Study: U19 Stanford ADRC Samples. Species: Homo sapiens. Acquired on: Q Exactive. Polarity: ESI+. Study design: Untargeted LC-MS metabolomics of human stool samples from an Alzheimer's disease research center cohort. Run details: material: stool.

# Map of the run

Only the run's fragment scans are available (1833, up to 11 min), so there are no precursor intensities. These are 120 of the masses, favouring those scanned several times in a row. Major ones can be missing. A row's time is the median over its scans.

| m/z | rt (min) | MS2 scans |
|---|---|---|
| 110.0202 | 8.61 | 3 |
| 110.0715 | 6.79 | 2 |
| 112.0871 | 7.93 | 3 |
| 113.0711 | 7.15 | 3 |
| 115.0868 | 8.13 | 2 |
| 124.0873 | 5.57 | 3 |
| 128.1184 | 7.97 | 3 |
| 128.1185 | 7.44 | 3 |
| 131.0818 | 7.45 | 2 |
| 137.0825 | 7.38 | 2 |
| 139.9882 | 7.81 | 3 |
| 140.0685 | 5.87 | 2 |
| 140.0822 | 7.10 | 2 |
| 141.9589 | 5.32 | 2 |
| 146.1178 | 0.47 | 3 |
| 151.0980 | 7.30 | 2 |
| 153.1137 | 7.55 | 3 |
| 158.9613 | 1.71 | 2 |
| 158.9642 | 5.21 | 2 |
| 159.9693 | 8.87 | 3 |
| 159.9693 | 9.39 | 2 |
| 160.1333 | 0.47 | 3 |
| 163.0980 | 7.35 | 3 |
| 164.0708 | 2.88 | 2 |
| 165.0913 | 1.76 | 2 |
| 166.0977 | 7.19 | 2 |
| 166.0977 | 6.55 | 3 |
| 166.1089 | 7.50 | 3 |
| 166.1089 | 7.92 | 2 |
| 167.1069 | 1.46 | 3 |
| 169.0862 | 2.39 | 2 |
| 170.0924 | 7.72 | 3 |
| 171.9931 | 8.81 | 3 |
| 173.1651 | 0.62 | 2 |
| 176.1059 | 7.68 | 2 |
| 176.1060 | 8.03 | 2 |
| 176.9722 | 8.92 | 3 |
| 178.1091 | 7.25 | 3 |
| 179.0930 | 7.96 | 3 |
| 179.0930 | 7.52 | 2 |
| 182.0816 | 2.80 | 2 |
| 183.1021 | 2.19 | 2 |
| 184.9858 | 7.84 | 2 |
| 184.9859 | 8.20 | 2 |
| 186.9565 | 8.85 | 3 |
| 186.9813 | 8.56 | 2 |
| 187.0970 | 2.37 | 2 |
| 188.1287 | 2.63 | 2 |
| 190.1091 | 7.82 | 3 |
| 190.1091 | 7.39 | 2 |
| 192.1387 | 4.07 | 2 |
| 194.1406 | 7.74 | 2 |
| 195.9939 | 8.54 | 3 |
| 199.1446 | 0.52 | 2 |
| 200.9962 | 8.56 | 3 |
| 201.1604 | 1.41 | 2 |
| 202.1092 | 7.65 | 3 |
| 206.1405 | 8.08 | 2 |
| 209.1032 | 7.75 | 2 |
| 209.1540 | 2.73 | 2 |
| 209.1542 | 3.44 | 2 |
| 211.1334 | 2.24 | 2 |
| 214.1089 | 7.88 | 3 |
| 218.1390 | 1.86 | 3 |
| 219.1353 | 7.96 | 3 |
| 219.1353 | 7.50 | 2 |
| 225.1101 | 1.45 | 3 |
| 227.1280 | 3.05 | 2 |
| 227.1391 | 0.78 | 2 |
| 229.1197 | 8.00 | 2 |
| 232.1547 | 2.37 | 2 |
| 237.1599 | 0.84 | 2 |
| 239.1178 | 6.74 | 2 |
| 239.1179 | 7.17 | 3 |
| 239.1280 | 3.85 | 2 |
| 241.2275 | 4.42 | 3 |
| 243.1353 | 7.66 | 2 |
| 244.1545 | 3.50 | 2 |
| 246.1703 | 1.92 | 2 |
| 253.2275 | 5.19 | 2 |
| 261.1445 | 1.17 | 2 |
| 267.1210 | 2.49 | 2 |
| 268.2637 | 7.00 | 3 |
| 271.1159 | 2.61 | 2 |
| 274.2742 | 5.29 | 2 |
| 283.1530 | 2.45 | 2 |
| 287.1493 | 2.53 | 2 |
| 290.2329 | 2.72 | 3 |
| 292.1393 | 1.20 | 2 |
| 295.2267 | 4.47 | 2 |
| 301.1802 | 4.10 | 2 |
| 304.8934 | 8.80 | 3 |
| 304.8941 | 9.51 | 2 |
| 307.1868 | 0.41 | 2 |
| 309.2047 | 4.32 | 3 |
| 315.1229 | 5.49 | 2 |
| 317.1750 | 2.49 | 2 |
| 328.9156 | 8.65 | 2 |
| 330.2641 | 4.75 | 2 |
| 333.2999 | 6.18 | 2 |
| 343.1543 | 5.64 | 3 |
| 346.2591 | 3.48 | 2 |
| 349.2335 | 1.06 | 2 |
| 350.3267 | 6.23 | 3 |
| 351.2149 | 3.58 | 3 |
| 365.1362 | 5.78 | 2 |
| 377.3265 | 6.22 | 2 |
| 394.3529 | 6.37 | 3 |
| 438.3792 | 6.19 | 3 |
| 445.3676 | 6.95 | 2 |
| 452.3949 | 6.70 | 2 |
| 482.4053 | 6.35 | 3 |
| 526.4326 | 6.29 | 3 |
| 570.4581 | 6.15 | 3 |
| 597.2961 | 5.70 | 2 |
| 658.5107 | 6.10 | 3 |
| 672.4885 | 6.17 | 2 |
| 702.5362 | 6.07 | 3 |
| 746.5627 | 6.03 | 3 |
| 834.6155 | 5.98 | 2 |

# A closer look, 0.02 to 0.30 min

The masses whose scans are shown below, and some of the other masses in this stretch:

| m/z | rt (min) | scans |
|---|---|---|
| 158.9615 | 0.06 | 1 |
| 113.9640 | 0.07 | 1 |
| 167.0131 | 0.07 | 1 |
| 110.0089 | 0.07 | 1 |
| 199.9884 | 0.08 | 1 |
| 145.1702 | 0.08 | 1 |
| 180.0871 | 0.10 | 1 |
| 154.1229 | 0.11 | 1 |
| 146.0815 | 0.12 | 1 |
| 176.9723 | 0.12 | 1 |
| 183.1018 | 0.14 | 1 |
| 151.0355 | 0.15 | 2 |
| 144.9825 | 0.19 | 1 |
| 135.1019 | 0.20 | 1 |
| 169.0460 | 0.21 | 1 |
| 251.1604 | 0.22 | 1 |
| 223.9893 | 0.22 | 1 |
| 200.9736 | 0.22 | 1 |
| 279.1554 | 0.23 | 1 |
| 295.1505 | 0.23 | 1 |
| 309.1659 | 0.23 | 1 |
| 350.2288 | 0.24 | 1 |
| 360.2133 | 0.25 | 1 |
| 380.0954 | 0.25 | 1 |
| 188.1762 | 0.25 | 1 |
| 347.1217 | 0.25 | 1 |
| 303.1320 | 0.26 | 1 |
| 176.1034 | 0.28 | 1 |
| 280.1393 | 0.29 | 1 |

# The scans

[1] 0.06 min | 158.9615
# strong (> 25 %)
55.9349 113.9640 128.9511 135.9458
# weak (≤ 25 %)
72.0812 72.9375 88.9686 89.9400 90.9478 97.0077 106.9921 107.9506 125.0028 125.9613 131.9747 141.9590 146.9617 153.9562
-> Likely salt cluster ion. (p = 0.80)

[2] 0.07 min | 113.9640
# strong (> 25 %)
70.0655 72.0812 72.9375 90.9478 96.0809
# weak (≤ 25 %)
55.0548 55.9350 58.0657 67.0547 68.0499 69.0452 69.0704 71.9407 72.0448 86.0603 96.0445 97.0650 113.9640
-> Probably not a sample metabolite as such: iron adduct ion, FeC2H4NO+. This scan alone may not settle the call. (p = 0.95)

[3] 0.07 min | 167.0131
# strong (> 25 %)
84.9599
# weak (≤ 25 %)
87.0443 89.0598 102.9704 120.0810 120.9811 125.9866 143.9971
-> Likely inorganic or metal-containing ion. (p = 0.80)

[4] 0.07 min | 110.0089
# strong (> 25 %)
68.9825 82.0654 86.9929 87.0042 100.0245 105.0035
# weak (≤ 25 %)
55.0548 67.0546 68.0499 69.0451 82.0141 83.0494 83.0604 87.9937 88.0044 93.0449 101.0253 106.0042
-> Probably not a sample metabolite as such: magnesium adduct ion, MgC3H4NO2+. (p = 0.79)

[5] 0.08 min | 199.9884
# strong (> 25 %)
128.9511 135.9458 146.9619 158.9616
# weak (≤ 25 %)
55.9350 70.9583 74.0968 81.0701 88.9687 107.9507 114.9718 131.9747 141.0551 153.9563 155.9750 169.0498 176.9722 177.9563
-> Likely inorganic or metal-containing ion. (p = 0.80)

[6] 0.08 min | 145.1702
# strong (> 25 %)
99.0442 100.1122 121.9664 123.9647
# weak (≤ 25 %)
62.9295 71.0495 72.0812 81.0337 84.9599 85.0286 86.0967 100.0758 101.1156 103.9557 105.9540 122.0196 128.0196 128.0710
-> C8H21N2+; most likely C8H20N2 as [M+H]+. No structure assigned. Some main peaks are unassigned, so the spectrum may be mixed.

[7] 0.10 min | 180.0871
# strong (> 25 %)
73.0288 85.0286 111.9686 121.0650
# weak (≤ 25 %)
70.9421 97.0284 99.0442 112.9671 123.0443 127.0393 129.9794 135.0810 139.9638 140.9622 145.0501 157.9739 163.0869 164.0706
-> C6H14NO5+; most likely C6H10O5 as [M+NH4]+. No structure assigned. Some main peaks are unassigned, so the spectrum may be mixed.

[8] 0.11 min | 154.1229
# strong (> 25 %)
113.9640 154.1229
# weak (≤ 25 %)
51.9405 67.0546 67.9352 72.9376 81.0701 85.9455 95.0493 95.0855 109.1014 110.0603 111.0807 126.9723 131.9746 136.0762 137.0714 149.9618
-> Tentative composition C9H16NO+.

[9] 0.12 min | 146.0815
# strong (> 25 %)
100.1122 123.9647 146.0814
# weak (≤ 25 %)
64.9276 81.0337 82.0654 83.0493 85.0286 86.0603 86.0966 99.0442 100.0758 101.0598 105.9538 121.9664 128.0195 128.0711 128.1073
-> C6H12NO3+; most likely C6H11NO3 as [M+H]+. No structure assigned. Some main peaks are unassigned, so the spectrum may be mixed.

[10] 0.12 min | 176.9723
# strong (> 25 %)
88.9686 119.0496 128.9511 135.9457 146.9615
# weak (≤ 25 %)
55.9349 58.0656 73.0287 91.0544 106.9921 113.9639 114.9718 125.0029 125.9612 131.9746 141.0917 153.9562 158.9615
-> Likely inorganic or metal-containing ion. (p = 0.80)

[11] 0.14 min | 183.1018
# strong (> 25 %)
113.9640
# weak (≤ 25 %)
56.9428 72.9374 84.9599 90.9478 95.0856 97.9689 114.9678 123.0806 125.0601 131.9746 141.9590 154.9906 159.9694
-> Likely inorganic or metal-containing ion. (p = 0.80)

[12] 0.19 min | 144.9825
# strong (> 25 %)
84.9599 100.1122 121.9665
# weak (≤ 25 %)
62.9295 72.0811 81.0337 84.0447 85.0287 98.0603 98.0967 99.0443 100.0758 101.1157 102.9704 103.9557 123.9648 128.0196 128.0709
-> Likely inorganic or metal-containing ion. This scan alone may not settle the call. (p = 0.78)

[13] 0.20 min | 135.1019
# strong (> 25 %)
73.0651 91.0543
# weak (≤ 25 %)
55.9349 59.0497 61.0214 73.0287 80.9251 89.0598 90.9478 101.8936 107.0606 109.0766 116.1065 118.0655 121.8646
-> [M+H]+ of C6H14O3; best candidate, uncertain: 2-(2-Ethoxyethoxy)ethanol, CCOCCOCCO. (p = 0.51). Likely class: Organooxygen compounds.
Peaks: 73.0287 = C3H5O2+; 73.0651 = C4H9O+ (C2H6O2 lost); 89.0598 = C4H9O2+ (C2H6O lost)
Structure candidates for C6H14O3 [M+H]+, most likely first: 2-(2-Ethoxyethoxy)ethanol, CCOCCOCCO: 0.51; other: 0.49

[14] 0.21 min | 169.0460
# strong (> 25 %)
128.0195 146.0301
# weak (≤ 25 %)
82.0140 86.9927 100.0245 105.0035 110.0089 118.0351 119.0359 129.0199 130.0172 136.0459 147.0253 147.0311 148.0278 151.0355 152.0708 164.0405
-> Probably not a sample metabolite as such: magnesium adduct ion, MgC5H9N2O3+. This scan alone may not settle the call. (p = 0.91)

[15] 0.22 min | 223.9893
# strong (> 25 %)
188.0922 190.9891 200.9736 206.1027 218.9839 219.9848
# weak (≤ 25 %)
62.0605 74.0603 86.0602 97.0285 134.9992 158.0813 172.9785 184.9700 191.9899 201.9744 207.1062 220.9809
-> No annotation.

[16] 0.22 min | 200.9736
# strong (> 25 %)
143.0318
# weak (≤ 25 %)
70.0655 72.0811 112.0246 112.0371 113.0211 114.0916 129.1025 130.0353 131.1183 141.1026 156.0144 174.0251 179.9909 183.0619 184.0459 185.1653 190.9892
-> Unknown.

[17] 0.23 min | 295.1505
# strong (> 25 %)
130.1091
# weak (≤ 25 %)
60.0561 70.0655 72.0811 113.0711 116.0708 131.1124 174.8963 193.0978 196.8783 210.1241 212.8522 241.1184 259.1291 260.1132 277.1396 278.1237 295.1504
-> Tentative composition C11H23N2O7+. The call may need more than this one scan.

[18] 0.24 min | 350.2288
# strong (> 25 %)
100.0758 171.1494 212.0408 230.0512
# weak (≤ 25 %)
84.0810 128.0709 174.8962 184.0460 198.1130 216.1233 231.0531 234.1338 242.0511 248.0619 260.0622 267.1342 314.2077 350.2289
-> Tentative composition C15H32N3O6+. This scan alone may not settle the call. Some main peaks are unassigned, so the spectrum may be mixed.

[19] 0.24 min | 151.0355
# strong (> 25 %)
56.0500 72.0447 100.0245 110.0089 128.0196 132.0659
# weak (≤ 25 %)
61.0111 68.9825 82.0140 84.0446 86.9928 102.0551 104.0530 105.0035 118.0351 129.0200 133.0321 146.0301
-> Probably not a sample metabolite as such: magnesium adduct ion, MgC5H7N2O2+. This scan alone may not settle the call. (p = 0.77)

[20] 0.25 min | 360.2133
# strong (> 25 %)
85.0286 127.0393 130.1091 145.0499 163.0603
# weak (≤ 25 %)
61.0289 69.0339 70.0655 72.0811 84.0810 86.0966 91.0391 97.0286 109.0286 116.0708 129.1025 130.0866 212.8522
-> Tentative composition C16H30N3O6+. (p = 0.58).
Peaks: 61.0289 = C2H5O2+; 69.0339 = C4H5O+; 70.0655 = C4H8N+; 72.0811 = C4H10N+; 84.0810 = C5H10N+; 85.0286 = C4H5O2+; 86.0966 = C5H12N+; 91.0391 = C3H7O3+; 97.0286 = C5H5O2+; 109.0286 = C6H5O2+; 116.0708 = C5H10NO2+; 127.0393 = C6H7O3+; 129.1025 = C6H13N2O+; 130.0866 = C6H12NO2+; 145.0499 = C6H9O4+; 163.0603 = C6H11O5+ (C10H19N3O lost)

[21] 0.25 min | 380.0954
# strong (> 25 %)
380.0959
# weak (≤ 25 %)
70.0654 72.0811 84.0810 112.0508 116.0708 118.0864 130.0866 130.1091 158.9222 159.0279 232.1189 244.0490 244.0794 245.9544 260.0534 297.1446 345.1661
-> Fragments with one fitting formula: 130.0866 C6H12NO2+, 118.0864 C5H12NO2+, 116.0708 C5H10NO2+, 84.0810 C5H10N+, 72.0811 C4H10N+, 70.0654 C4H8N+.

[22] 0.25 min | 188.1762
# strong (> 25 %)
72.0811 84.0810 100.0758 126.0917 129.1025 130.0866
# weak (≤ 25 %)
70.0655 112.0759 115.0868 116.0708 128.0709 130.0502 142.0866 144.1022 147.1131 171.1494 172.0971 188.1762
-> [M+H]+ of C9H21N3O; best candidate, uncertain: N1-Acetylspermidine, CC(=O)NCCCNCCCCN. (p = 0.65).
Peaks: 70.0655 = C4H8N+ (C5H14N2O lost); 72.0811 = C4H10N+ (C5H12N2O lost); 84.0810 = C5H10N+ (C4H12N2O lost); 100.0758 = C5H10NO+ (C4H12N2 lost); 115.0868 = C5H11N2O+ (C4H11N lost); 129.1025 = C6H13N2O+ (C3H9N lost); 171.1494 = C9H19N2O+ (NH3 lost); 188.1762 = C9H22N3O+ (precursor)
Structure candidates for C9H21N3O [M+H]+, most likely first: N1-Acetylspermidine, CC(=O)NCCCNCCCCN: 0.65; N8-Acetylspermidine, CC(=O)NCCCCNCCCN: 0.03; other: 0.32

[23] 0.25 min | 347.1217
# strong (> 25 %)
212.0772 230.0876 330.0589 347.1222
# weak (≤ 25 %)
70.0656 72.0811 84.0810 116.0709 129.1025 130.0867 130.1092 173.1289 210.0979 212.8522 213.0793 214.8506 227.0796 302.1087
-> Tentative composition C12H24KN2O7+. This ion alone may not settle the call. (p = 0.57).
Peaks: 70.0656 = C4H8N+; 72.0811 = C4H10N+; 84.0810 = C5H10N+; 116.0709 = C5H10NO2+; 129.1025 = C6H13N2O+; 130.0867 = C6H12NO2+; 173.1289 = C8H17N2O2+ (C4H7KO5 lost); 210.0979 = C7H16NO6+ (C5H8KNO lost); 212.0772 = C6H14NO7+ (C6H10KN lost); 227.0796 = C8H16KN2O3+ (C4H8O4 lost); 347.1222 = C12H24KN2O7+ (precursor)

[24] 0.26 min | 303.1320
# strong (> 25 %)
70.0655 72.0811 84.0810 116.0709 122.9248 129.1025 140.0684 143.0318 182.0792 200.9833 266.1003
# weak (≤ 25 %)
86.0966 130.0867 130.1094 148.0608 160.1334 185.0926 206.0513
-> Fragments with one fitting formula: 160.1334 C8H18NO2+, 130.0867 C6H12NO2+, 129.1025 C6H13N2O+, 116.0709 C5H10NO2+, 86.0966 C5H12N+, 84.0810 C5H10N+, 72.0811 C4H10N+, 70.0655 C4H8N+.

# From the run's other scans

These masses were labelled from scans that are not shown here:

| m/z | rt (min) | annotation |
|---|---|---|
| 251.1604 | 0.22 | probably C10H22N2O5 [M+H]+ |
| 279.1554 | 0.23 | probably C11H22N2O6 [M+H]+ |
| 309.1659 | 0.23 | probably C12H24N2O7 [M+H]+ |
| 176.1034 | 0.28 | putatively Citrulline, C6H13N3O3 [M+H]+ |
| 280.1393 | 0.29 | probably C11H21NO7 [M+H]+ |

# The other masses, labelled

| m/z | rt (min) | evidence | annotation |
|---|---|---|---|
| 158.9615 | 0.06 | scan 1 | probably a salt cluster ion |
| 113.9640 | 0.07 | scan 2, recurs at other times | probably an iron adduct ion (perhaps background, or a peak's tail) |
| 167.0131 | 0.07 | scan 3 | probably an inorganic or metal-containing ion |
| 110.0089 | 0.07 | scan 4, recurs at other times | probably a magnesium adduct ion (perhaps background, or a peak's tail) |
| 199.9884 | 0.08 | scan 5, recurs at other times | probably an inorganic or metal-containing ion (perhaps background, or a peak's tail) |
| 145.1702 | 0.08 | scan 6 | probably C8H20N2 [M+H]+ (the spectrum may be mixed) |
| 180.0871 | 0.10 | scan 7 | probably C6H10O5 [M+NH4]+ (the spectrum may be mixed) |
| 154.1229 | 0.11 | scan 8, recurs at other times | tentatively C9H16NO+ (perhaps background, or a peak's tail) |
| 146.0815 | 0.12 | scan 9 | probably C6H11NO3 [M+H]+ (the spectrum may be mixed) |
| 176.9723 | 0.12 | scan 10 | probably an inorganic or metal-containing ion |
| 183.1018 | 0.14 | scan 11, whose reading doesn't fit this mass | unknown |
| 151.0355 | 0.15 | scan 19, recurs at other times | probably a magnesium adduct ion (perhaps background, or a peak's tail) |
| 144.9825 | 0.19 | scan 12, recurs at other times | probably an inorganic or metal-containing ion (perhaps background, or a peak's tail) |
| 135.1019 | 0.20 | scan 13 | tentatively 2-(2-Ethoxyethoxy)ethanol, C6H14O3 [M+H]+, usually a lab contaminant |
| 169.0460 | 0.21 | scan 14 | probably a magnesium adduct ion |
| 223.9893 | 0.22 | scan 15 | unknown |
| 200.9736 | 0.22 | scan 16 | unknown |
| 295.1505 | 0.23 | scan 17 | tentatively C11H23N2O7+ |
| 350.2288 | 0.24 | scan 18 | tentatively C15H32N3O6+ (the spectrum may be mixed) |
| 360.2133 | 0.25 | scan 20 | tentatively C16H30N3O6+ |
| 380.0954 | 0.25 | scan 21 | unknown |
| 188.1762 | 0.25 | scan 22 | tentatively N1-Acetylspermidine, C9H21N3O [M+H]+ |
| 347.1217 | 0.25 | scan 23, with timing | probably [M+K]+ of the molecule that gives 309.1659 (C12H24N2O7) |
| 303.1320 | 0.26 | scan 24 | unknown |

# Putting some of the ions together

- At 0.23 min, 2 masses probably come from one molecule, C12H24N2O7: 309.1659 [M+H]+ and 347.1217 [M+K]+.